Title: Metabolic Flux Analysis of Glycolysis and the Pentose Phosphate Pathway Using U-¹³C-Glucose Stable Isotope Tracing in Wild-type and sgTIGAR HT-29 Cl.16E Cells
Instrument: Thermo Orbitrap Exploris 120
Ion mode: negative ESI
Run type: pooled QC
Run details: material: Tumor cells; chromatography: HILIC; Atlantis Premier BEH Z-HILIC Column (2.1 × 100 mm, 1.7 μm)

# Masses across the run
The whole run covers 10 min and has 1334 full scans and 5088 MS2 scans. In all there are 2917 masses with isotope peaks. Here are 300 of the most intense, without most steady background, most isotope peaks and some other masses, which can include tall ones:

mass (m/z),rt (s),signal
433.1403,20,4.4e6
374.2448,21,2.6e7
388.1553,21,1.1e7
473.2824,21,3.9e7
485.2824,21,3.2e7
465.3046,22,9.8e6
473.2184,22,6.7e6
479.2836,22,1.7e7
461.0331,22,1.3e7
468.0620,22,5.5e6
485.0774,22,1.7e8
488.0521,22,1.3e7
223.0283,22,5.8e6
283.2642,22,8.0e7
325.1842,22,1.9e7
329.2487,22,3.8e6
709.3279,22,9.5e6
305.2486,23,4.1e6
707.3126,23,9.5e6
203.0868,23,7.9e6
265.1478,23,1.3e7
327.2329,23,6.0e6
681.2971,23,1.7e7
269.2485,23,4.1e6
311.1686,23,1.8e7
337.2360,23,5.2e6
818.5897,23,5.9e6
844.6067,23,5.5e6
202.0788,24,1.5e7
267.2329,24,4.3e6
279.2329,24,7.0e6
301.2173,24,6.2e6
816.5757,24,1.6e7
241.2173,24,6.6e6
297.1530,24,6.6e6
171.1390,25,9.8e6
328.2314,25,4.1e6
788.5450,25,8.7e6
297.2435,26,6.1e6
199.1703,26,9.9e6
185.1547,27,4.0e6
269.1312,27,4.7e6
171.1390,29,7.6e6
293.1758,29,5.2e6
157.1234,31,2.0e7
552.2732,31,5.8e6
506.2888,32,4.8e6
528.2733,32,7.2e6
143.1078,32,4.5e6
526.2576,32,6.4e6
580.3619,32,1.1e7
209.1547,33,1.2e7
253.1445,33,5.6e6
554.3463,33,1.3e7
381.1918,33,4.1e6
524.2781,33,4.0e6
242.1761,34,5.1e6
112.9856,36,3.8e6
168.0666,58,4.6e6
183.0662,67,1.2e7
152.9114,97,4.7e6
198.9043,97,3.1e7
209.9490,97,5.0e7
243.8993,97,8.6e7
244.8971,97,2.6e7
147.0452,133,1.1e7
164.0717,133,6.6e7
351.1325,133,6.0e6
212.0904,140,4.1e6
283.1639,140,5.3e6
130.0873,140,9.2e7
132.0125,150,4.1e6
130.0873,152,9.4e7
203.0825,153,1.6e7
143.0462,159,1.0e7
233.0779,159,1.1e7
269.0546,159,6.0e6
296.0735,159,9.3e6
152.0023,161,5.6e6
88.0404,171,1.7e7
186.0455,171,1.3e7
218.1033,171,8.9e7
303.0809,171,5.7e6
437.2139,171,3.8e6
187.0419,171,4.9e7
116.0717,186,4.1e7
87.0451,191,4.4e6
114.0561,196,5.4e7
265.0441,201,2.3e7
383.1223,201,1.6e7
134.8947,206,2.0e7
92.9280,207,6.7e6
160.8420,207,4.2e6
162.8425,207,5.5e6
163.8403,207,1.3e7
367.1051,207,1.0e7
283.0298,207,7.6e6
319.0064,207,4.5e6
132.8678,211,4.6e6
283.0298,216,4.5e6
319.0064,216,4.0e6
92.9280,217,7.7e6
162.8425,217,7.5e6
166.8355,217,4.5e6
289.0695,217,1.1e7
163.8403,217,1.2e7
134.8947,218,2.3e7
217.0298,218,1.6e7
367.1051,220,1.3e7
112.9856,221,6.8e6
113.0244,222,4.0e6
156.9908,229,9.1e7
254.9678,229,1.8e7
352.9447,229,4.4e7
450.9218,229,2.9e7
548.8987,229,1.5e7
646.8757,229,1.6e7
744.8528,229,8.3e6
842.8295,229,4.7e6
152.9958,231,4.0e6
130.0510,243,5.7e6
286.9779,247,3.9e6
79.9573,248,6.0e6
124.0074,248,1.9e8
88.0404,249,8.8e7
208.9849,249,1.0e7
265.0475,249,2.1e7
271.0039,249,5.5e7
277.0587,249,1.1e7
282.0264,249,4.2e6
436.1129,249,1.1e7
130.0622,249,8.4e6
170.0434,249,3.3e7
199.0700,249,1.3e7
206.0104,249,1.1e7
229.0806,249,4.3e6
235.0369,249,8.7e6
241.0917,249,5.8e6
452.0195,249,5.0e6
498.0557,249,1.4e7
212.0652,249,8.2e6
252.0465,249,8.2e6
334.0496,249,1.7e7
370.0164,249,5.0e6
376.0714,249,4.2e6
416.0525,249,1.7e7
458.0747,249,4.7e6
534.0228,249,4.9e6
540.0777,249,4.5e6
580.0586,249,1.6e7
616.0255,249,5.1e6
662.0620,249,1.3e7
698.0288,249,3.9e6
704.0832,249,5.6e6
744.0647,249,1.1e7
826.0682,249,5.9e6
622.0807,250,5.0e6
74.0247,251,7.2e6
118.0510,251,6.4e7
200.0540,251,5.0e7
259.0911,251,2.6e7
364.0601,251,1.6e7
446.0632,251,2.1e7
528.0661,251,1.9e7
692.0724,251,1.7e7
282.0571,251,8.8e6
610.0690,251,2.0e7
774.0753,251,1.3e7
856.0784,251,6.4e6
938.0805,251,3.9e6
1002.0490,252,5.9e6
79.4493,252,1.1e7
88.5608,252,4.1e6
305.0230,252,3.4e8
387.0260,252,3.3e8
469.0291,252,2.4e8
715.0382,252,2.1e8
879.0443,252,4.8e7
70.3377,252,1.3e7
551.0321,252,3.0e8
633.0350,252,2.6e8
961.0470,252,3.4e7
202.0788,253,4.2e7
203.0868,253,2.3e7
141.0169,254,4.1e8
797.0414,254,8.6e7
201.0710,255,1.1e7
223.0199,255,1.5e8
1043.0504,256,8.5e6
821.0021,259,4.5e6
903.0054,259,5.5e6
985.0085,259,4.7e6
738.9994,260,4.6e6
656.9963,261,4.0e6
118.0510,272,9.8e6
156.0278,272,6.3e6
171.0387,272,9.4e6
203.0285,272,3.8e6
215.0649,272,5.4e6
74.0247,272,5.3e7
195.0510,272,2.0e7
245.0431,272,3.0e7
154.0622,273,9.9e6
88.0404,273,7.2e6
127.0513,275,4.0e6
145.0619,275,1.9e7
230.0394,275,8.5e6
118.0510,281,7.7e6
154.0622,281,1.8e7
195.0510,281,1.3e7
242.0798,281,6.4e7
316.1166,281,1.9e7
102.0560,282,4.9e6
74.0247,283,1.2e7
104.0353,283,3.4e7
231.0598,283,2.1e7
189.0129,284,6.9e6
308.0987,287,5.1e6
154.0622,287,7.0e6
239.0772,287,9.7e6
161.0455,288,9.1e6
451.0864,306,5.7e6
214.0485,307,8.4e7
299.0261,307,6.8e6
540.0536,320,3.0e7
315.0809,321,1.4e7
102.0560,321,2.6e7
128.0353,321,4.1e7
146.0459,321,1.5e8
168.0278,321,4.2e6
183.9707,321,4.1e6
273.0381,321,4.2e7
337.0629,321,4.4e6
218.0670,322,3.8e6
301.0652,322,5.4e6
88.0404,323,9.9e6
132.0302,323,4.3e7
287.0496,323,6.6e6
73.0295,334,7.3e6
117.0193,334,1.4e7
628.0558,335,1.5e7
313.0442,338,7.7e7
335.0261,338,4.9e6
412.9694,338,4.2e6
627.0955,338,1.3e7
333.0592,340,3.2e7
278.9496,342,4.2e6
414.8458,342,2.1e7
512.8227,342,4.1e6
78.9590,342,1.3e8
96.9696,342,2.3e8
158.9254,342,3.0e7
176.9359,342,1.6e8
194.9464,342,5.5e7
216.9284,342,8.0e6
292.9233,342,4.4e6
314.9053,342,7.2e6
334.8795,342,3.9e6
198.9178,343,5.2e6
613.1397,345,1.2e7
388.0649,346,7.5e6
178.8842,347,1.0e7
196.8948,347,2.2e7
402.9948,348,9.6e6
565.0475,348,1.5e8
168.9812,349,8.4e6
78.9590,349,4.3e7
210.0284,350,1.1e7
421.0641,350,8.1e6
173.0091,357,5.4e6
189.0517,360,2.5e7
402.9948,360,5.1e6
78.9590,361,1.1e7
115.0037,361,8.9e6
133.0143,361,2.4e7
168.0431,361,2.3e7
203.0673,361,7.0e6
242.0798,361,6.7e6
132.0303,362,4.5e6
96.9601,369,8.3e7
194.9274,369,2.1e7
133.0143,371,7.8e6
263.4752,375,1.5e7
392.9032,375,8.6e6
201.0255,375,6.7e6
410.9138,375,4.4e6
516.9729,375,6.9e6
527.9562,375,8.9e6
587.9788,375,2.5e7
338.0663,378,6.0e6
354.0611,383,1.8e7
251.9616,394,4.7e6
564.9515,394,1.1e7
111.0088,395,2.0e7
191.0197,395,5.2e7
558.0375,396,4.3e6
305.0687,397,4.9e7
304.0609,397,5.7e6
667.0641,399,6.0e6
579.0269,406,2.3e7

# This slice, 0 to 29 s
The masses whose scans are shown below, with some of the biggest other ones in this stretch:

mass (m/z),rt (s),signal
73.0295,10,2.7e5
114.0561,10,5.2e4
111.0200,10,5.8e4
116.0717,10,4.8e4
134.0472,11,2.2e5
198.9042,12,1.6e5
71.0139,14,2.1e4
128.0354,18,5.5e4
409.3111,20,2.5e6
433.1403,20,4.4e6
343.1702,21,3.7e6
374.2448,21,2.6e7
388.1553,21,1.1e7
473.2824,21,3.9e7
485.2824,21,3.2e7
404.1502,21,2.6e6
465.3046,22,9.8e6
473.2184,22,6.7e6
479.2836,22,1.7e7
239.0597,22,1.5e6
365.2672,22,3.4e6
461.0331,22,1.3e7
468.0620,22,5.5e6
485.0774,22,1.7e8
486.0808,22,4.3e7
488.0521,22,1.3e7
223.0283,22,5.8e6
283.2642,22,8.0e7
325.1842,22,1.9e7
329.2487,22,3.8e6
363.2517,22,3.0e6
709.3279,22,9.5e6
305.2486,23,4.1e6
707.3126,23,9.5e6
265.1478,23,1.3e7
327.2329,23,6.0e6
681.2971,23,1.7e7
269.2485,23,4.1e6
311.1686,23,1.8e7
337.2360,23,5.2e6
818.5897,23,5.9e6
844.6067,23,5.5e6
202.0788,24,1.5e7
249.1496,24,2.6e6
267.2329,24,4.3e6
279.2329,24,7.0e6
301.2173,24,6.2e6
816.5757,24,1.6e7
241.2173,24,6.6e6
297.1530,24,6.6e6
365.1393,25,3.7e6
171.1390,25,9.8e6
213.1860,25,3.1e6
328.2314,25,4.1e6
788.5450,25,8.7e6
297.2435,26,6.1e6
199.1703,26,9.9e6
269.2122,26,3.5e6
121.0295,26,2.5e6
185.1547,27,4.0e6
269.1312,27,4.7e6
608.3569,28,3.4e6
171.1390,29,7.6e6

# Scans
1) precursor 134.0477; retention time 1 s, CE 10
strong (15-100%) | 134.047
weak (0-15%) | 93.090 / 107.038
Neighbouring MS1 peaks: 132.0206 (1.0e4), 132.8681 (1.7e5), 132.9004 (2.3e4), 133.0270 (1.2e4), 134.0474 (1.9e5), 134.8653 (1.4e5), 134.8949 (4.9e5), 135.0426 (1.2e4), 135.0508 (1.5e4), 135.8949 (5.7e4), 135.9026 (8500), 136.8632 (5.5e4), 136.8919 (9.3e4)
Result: Ion formula probably C5H4N5-. A better scan would help confirm this.

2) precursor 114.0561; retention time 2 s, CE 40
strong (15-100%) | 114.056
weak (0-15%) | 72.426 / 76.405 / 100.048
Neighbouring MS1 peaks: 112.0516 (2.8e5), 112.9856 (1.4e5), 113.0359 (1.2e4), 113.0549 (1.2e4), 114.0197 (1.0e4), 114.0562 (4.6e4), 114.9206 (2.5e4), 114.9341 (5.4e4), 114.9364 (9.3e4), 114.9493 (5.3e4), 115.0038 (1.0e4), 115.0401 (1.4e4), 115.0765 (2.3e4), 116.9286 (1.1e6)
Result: Ion formula C5H8NO2-; adduct and structure open. A better scan would help confirm this.

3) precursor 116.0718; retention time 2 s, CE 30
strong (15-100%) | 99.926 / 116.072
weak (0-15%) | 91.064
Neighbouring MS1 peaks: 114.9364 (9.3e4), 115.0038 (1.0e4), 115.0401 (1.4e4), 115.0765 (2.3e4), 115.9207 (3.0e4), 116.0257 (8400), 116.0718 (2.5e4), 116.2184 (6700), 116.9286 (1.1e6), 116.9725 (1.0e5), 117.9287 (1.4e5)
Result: Ion formula C5H10NO2-; adduct and structure open. A better scan would help confirm this. The spectrum may be mixed.

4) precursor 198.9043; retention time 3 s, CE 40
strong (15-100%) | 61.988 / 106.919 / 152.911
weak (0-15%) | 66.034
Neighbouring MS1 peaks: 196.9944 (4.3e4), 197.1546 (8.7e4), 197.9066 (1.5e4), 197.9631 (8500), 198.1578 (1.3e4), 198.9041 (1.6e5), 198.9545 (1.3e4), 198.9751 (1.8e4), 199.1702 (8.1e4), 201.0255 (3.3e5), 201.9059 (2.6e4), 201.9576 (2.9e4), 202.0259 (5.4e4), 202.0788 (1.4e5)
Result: Likely inorganic or metal-containing ion. (p = 0.80)

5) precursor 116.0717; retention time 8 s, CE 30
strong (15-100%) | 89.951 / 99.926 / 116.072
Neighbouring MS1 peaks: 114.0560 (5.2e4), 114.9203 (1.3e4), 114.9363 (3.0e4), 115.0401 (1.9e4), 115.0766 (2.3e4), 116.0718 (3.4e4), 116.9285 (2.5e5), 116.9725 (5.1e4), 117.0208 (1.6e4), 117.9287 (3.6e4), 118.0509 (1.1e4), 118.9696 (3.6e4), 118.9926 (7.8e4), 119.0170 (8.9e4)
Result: Ion formula C5H10NO2-; adduct and structure open. A better scan would help confirm this.

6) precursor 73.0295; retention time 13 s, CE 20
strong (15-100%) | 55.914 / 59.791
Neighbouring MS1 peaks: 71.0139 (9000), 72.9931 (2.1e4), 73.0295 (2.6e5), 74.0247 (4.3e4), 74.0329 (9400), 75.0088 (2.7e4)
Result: Ion formula C3H5O2-; adduct and structure open. A better scan would help confirm this. Some main peaks are unassigned, so the spectrum may be mixed.

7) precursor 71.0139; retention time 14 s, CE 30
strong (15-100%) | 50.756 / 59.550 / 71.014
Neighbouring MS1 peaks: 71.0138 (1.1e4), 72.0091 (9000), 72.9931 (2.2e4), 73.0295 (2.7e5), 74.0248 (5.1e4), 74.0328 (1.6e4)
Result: Ion formula C3H3O2-; adduct and structure open. Possibly formed in the source.

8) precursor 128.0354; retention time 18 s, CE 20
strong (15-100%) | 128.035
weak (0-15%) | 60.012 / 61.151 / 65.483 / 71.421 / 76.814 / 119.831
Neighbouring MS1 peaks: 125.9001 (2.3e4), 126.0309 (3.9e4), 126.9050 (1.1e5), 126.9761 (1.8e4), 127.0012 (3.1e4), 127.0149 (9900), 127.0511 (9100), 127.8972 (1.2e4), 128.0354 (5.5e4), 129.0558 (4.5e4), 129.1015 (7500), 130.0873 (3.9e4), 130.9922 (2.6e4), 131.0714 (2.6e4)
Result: Ion formula probably C5H6NO3-. A better scan would help confirm this.

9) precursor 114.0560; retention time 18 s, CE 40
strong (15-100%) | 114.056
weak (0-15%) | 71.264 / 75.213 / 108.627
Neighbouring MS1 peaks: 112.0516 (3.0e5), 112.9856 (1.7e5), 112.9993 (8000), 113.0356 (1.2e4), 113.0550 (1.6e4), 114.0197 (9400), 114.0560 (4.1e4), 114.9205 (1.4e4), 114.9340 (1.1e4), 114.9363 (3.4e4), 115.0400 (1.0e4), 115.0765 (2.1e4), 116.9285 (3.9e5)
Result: Ion formula C5H8NO2-; adduct and structure open. A better scan would help confirm this.

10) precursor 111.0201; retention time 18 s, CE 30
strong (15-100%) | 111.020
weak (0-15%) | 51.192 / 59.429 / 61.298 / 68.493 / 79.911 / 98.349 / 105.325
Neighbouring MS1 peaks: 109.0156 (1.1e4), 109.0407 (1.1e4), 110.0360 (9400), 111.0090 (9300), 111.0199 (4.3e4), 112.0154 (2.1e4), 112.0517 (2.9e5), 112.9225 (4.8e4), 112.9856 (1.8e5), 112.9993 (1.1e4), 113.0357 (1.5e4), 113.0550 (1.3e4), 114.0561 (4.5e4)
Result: Ion formula C4H3N2O2-; adduct and structure open. A better scan would help confirm this.

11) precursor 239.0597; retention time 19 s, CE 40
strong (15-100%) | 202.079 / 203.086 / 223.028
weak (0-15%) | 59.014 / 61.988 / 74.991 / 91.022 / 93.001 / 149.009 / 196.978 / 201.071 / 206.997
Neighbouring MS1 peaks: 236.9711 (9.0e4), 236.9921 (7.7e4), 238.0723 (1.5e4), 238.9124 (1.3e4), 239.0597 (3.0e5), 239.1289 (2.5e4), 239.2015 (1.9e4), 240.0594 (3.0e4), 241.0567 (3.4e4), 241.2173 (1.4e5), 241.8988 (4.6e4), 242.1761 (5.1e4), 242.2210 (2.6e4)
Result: Formula candidates: C8H15O6S- 0.37.

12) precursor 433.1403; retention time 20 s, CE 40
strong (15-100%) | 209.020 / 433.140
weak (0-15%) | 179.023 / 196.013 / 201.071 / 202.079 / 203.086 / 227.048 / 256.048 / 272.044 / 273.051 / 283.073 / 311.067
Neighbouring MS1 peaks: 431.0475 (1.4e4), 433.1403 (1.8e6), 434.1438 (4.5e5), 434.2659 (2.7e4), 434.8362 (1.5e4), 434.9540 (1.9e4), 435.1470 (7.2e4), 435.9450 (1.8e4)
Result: Formula C24H22N2O6 ([M-H]-), rings plus double bonds: 15. No structure assigned.
Assigned peaks:
433.140: C24H21N2O6- precursor
311.067: C16H11N2O5-
209.020: C8H5N2O5-

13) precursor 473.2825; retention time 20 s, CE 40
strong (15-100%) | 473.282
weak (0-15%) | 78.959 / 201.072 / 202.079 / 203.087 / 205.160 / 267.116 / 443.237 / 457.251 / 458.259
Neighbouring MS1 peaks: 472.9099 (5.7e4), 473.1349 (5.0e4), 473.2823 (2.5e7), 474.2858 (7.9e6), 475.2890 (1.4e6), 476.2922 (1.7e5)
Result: Ion C28H42O4P-, likely [M-H]- of C28H43O4P; structure open. (p = 0.96).
Assigned peaks:
473.282: C28H42O4P- precursor
457.251: C27H38O4P-
443.237: C26H36O4P-
267.116: C14H20O3P-
205.160: C14H21O-
78.959: O3P-
Ranked candidates for C28H43O4P [M-H]-:
bis(2,4-ditert-butylphenyl) hydrogen phosphate, CC(C)(C)c1ccc(OP(=O)(O)Oc2ccc(C(C)(C)C)cc2C(C)(C)C)c(C(C)(C)C)c1 0.24
bis(3,5-ditert-butyl-4-hydroxyphenyl)phosphinic acid, CC(C)(C)c1cc(P(=O)(O)c2cc(C(C)(C)C)c(O)c(C(C)(C)C)c2)cc(C(C)(C)C)c1O 0.22
bis(3,5-ditert-butylphenyl) hydrogen phosphate, CC(C)(C)c1cc(OP(=O)(O)Oc2cc(C(C)(C)C)cc(C(C)(C)C)c2)cc(C(C)(C)C)c1 0.09
CC(C)(C)CC(C)(C)c1ccc(OP(=O)(O)Oc2ccc(C(C)(C)CC(C)(C)C)cc2)cc1 0.06
not listed 0.39

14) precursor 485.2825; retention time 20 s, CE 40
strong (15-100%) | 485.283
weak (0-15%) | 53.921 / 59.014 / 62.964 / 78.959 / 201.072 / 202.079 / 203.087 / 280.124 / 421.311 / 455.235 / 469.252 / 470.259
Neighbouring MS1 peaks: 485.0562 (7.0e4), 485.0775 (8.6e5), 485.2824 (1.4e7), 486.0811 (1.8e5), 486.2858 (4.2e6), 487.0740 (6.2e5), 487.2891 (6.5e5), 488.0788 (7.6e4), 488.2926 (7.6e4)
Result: Ion C29H42O4P-, likely [M-H]- of C29H43O4P; structure open. (p = 0.85).
Assigned peaks:
485.283: C29H42O4P- precursor
469.252: C28H38O4P-
455.235: C27H36O4P-
280.124: C15H21O3P-•
78.959: O3P-
Ranked candidates for C29H43O4P [M-H]-:
CC(C)(C)c1cc2c(c(C(C)(C)C)c1)OP(=O)(O)Oc1c(cc(C(C)(C)C)cc1C(C)(C)C)C2 0.34
CC(C)(C)c1cc(C(C)(C)C)c2cc1Cc1cc(c(C(C)(C)C)cc1C(C)(C)C)OP(=O)(O)O2 0.06
CC(C)(C)c1c2ccc(c1C(C)(C)C)OP(=O)(O)Oc1ccc(c(C(C)(C)C)c1C(C)(C)C)C2 0.05
CC(C)(C)c1cc2c(c(C(C)(C)C)c1)OP(O)Oc1c(cc(C(C)(C)C)c(O)c1C(C)(C)C)C2 (in silico) 0.05
not listed 0.50

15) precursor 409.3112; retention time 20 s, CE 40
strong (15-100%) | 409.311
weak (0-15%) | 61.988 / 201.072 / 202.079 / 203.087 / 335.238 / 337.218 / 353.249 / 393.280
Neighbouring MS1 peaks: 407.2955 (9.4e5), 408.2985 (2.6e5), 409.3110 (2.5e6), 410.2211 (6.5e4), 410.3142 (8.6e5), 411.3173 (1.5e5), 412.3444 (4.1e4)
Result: Ion C28H41O2-, likely [M-H]- of C28H42O2; structure open. (p = 0.71). Class: Benzene and substituted derivatives.
Assigned peaks:
409.311: C28H41O2- precursor
393.280: C27H37O2-
353.249: C24H33O2-
337.218: C23H29O2-
335.238: C24H31O-
Ranked candidates for C28H42O2 [M-H]-:
2,6-ditert-butyl-4-(3,5-ditert-butyl-4-hydroxyphenyl)phenol, CC(C)(C)c1cc(-c2cc(C(C)(C)C)c(O)c(C(C)(C)C)c2)cc(C(C)(C)C)c1O 0.39
2,4-ditert-butyl-6-(3,5-ditert-butyl-2-hydroxyphenyl)phenol, CC(C)(C)c1cc(-c2cc(C(C)(C)C)cc(C(C)(C)C)c2O)c(O)c(C(C)(C)C)c1 0.09
not listed 0.52

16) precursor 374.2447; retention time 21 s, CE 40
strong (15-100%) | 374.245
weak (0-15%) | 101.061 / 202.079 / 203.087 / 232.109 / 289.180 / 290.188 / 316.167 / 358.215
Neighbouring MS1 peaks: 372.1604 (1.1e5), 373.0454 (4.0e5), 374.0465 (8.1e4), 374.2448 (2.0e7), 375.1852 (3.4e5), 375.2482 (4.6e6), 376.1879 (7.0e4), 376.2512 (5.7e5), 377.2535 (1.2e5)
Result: Tentatively CC(C)(C)C(=O)Nc1cc(NC(=O)C(C)(C)C)cc(NC(=O)C(C)(C)C)c1 (C21H33N3O3, [M-H]-). (p = 0.64).
Assigned peaks:
374.245: C21H32N3O3- precursor
358.215: C20H28N3O3-
316.167: C17H22N3O3-
290.188: C16H24N3O2-
232.109: C12H14N3O2-
101.061: C5H9O2-
Ranked candidates for C21H33N3O3 [M-H]-:
CC(C)(C)C(=O)Nc1cc(NC(=O)C(C)(C)C)cc(NC(=O)C(C)(C)C)c1 0.64
CC(C)(C)C(=O)Nc1ccc(NC(=O)C(C)(C)C)c(NC(=O)C(C)(C)C)c1 0.03
not listed 0.33

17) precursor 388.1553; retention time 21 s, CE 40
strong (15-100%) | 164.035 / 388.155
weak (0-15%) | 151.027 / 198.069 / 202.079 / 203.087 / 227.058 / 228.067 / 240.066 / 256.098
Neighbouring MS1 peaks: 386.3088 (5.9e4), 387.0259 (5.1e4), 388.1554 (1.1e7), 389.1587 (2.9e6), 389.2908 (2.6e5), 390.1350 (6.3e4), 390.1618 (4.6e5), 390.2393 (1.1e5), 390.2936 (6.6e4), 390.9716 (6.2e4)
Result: Ion C24H22NO4-, likely [M-H]- of C24H23NO4; structure open. (p = 0.83).
Assigned peaks:
388.155: C24H22NO4- precursor
240.066: C14H10NO3-
228.067: C13H10NO3-
164.035: C8H6NO3-

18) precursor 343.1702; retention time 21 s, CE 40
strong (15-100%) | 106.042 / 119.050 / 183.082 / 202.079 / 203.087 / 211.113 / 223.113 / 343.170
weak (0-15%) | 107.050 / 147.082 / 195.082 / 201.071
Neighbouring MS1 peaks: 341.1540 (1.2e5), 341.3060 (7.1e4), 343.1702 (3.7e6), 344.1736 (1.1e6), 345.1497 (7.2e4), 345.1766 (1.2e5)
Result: Ion C24H23O2-; neutral C24H24O2, RDBE 13; structure open.
Assigned peaks:
343.170: C24H23O2- precursor
223.113: C16H15O-
211.113: C15H15O-
195.082: C14H11O-
183.082: C13H11O-
119.050: C8H7O-
107.050: C7H7O-
106.042: C7H6O-•

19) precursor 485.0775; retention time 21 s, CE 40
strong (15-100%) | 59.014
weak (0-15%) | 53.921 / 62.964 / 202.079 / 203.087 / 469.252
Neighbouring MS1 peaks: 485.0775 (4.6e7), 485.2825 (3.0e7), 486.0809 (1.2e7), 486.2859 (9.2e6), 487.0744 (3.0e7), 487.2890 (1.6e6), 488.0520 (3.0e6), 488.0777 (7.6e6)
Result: Fragments with one fitting formula: 59.014 C2H3O2-. Formula candidates: C22H23Cl2O8- 0.72. The first would be C22H24Cl2O8 as [M-H]-.

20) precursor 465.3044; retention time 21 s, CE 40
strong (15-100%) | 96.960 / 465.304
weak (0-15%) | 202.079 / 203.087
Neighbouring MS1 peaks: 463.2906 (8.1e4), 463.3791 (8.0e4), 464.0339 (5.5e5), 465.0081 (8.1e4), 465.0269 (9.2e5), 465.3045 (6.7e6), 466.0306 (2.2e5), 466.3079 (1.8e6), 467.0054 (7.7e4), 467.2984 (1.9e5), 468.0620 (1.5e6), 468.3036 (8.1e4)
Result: [M-H]- of C27H46O4S; probably cholesterol sulfate, CC(C)CCCC(C)C1CCC2C3CC=C4CC(OS(=O)(=O)O)CCC4(C)C3CCC12C or a near isomer. (p = 0.90).
Assigned peaks:
465.304: C27H45O4S- precursor
96.960: HO4S-
Ranked candidates for C27H46O4S [M-H]-:
cholesterol sulfate, CC(C)CCCC(C)C1CCC2C3CC=C4CC(OS(=O)(=O)O)CCC4(C)C3CCC12C 0.41
CC(CCC(C)(C)C)C1CCC2C3CC=C4CC(OS(=O)(=O)O)CCC4(C)C3CCC12C 0.04
CC(C)CCCC(C)C1CCC2C3CC=C4C(OS(=O)(=O)O)CCCC4(C)C3CCC12C 0.04
not listed 0.51

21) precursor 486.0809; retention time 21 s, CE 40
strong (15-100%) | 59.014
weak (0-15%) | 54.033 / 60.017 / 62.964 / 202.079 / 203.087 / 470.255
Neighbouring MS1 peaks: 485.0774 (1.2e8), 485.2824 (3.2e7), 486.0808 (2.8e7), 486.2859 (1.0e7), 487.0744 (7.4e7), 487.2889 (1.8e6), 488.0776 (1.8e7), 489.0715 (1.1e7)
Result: Fragments with one fitting formula: 59.014 C2H3O2-. Formula candidates: C19H21NO12P- 0.54. The first would be C19H22NO12P as [M-H]-.

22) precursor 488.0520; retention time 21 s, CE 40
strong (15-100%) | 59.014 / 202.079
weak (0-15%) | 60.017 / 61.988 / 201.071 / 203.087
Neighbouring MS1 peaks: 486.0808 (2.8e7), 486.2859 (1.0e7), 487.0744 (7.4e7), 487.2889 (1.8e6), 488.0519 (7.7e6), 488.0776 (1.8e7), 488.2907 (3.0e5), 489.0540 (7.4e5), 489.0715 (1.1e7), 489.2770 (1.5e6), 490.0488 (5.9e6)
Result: Fragments with one fitting formula: 59.014 C2H3O2-. Formula candidates: C18H20NO11P2- 0.21; C20H20Cl2NO9- 0.14. The spectrum may be mixed.

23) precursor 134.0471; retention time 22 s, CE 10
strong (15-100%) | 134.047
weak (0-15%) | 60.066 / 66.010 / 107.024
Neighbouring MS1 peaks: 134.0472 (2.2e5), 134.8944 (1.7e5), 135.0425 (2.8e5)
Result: Ion C5H4N5-, likely [M-H]- of C5H5N5; structure open. (p = 0.88)

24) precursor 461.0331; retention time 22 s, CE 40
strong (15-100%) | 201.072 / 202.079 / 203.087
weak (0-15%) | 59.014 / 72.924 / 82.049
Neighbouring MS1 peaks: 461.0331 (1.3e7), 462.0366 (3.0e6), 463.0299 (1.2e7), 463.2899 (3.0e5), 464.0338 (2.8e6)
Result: Probably not a sample metabolite as such: copper adduct ion, CuC18H22O8S-. (p = 0.56)

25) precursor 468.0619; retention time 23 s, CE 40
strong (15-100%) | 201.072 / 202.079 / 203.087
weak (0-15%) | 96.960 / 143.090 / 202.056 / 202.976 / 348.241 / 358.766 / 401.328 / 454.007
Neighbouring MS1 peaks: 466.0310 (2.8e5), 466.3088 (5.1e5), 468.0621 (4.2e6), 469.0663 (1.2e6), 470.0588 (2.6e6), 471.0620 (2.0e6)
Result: Probably not a sample metabolite as such: copper adduct ion, CuC18H26O8Cl-. (p = 0.53)

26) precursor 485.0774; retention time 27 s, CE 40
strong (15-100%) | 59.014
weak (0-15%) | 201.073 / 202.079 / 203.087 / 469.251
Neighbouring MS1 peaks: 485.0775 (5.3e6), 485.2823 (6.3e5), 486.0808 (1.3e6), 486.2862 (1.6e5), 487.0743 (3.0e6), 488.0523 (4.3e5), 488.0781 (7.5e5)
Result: Fragments with one fitting formula: 59.014 C2H3O2-. Formula candidates: C21H17N4O8S- 0.09.

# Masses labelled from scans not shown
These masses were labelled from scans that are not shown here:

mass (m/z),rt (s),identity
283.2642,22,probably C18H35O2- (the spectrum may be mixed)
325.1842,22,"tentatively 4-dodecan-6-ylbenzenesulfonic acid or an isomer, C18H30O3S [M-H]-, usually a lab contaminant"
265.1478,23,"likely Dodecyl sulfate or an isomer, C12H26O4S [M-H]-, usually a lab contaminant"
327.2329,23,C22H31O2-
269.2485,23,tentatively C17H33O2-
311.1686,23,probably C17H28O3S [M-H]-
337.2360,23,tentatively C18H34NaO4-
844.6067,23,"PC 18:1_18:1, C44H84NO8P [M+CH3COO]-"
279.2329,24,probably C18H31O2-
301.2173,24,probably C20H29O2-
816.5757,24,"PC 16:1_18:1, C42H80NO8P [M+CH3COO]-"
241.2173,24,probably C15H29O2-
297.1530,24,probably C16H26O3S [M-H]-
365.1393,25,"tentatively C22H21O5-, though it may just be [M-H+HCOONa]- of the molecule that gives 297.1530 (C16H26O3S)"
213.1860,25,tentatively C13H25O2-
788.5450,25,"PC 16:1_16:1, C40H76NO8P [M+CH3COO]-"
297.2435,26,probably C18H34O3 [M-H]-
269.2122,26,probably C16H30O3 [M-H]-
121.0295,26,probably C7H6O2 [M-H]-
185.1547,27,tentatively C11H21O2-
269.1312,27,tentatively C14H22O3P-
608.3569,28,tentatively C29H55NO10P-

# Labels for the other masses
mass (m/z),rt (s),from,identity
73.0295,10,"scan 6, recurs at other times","probably C3H5O2- (the spectrum may be mixed) (perhaps background, or a peak's tail)"
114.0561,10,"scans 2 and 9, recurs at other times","probably C5H8NO2- (perhaps background, or a peak's tail)"
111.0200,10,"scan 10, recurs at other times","probably C4H3N2O2- (perhaps background, or a peak's tail)"
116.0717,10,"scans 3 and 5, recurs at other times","probably C5H10NO2- (the spectrum may be mixed) (perhaps background, or a peak's tail)"
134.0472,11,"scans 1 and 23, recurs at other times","probably C5H5N5 [M-H]- (perhaps background, or a peak's tail)"
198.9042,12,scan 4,probably an inorganic or metal-containing ion
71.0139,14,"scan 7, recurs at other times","probably C3H3O2- (perhaps background, or a peak's tail)"
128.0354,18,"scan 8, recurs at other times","tentatively C5H6NO3- (perhaps background, or a peak's tail)"
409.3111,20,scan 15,probably C28H42O2 [M-H]-
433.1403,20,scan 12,probably C24H22N2O6 [M-H]-
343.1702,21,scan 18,C24H23O2-
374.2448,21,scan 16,"tentatively CC(C)(C)C(=O)Nc1cc(NC(=O)C(C)(C)C)cc(NC(=O)C(C)(C)C)c1, C21H33N3O3 [M-H]-, usually a lab contaminant"
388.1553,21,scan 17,probably C24H23NO4 [M-H]-
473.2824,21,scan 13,probably C28H43O4P [M-H]-
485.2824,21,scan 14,probably C29H43O4P [M-H]-
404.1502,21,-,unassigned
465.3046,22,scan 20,"likely cholesterol sulfate or an isomer, C27H46O4S [M-H]-"
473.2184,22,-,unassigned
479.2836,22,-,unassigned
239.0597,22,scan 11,unassigned
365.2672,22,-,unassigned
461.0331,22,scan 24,probably a copper adduct ion
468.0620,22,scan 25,probably a copper adduct ion
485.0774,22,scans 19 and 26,unassigned
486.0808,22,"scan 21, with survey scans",probably an isotope peak of 485.0774
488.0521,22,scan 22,unassigned
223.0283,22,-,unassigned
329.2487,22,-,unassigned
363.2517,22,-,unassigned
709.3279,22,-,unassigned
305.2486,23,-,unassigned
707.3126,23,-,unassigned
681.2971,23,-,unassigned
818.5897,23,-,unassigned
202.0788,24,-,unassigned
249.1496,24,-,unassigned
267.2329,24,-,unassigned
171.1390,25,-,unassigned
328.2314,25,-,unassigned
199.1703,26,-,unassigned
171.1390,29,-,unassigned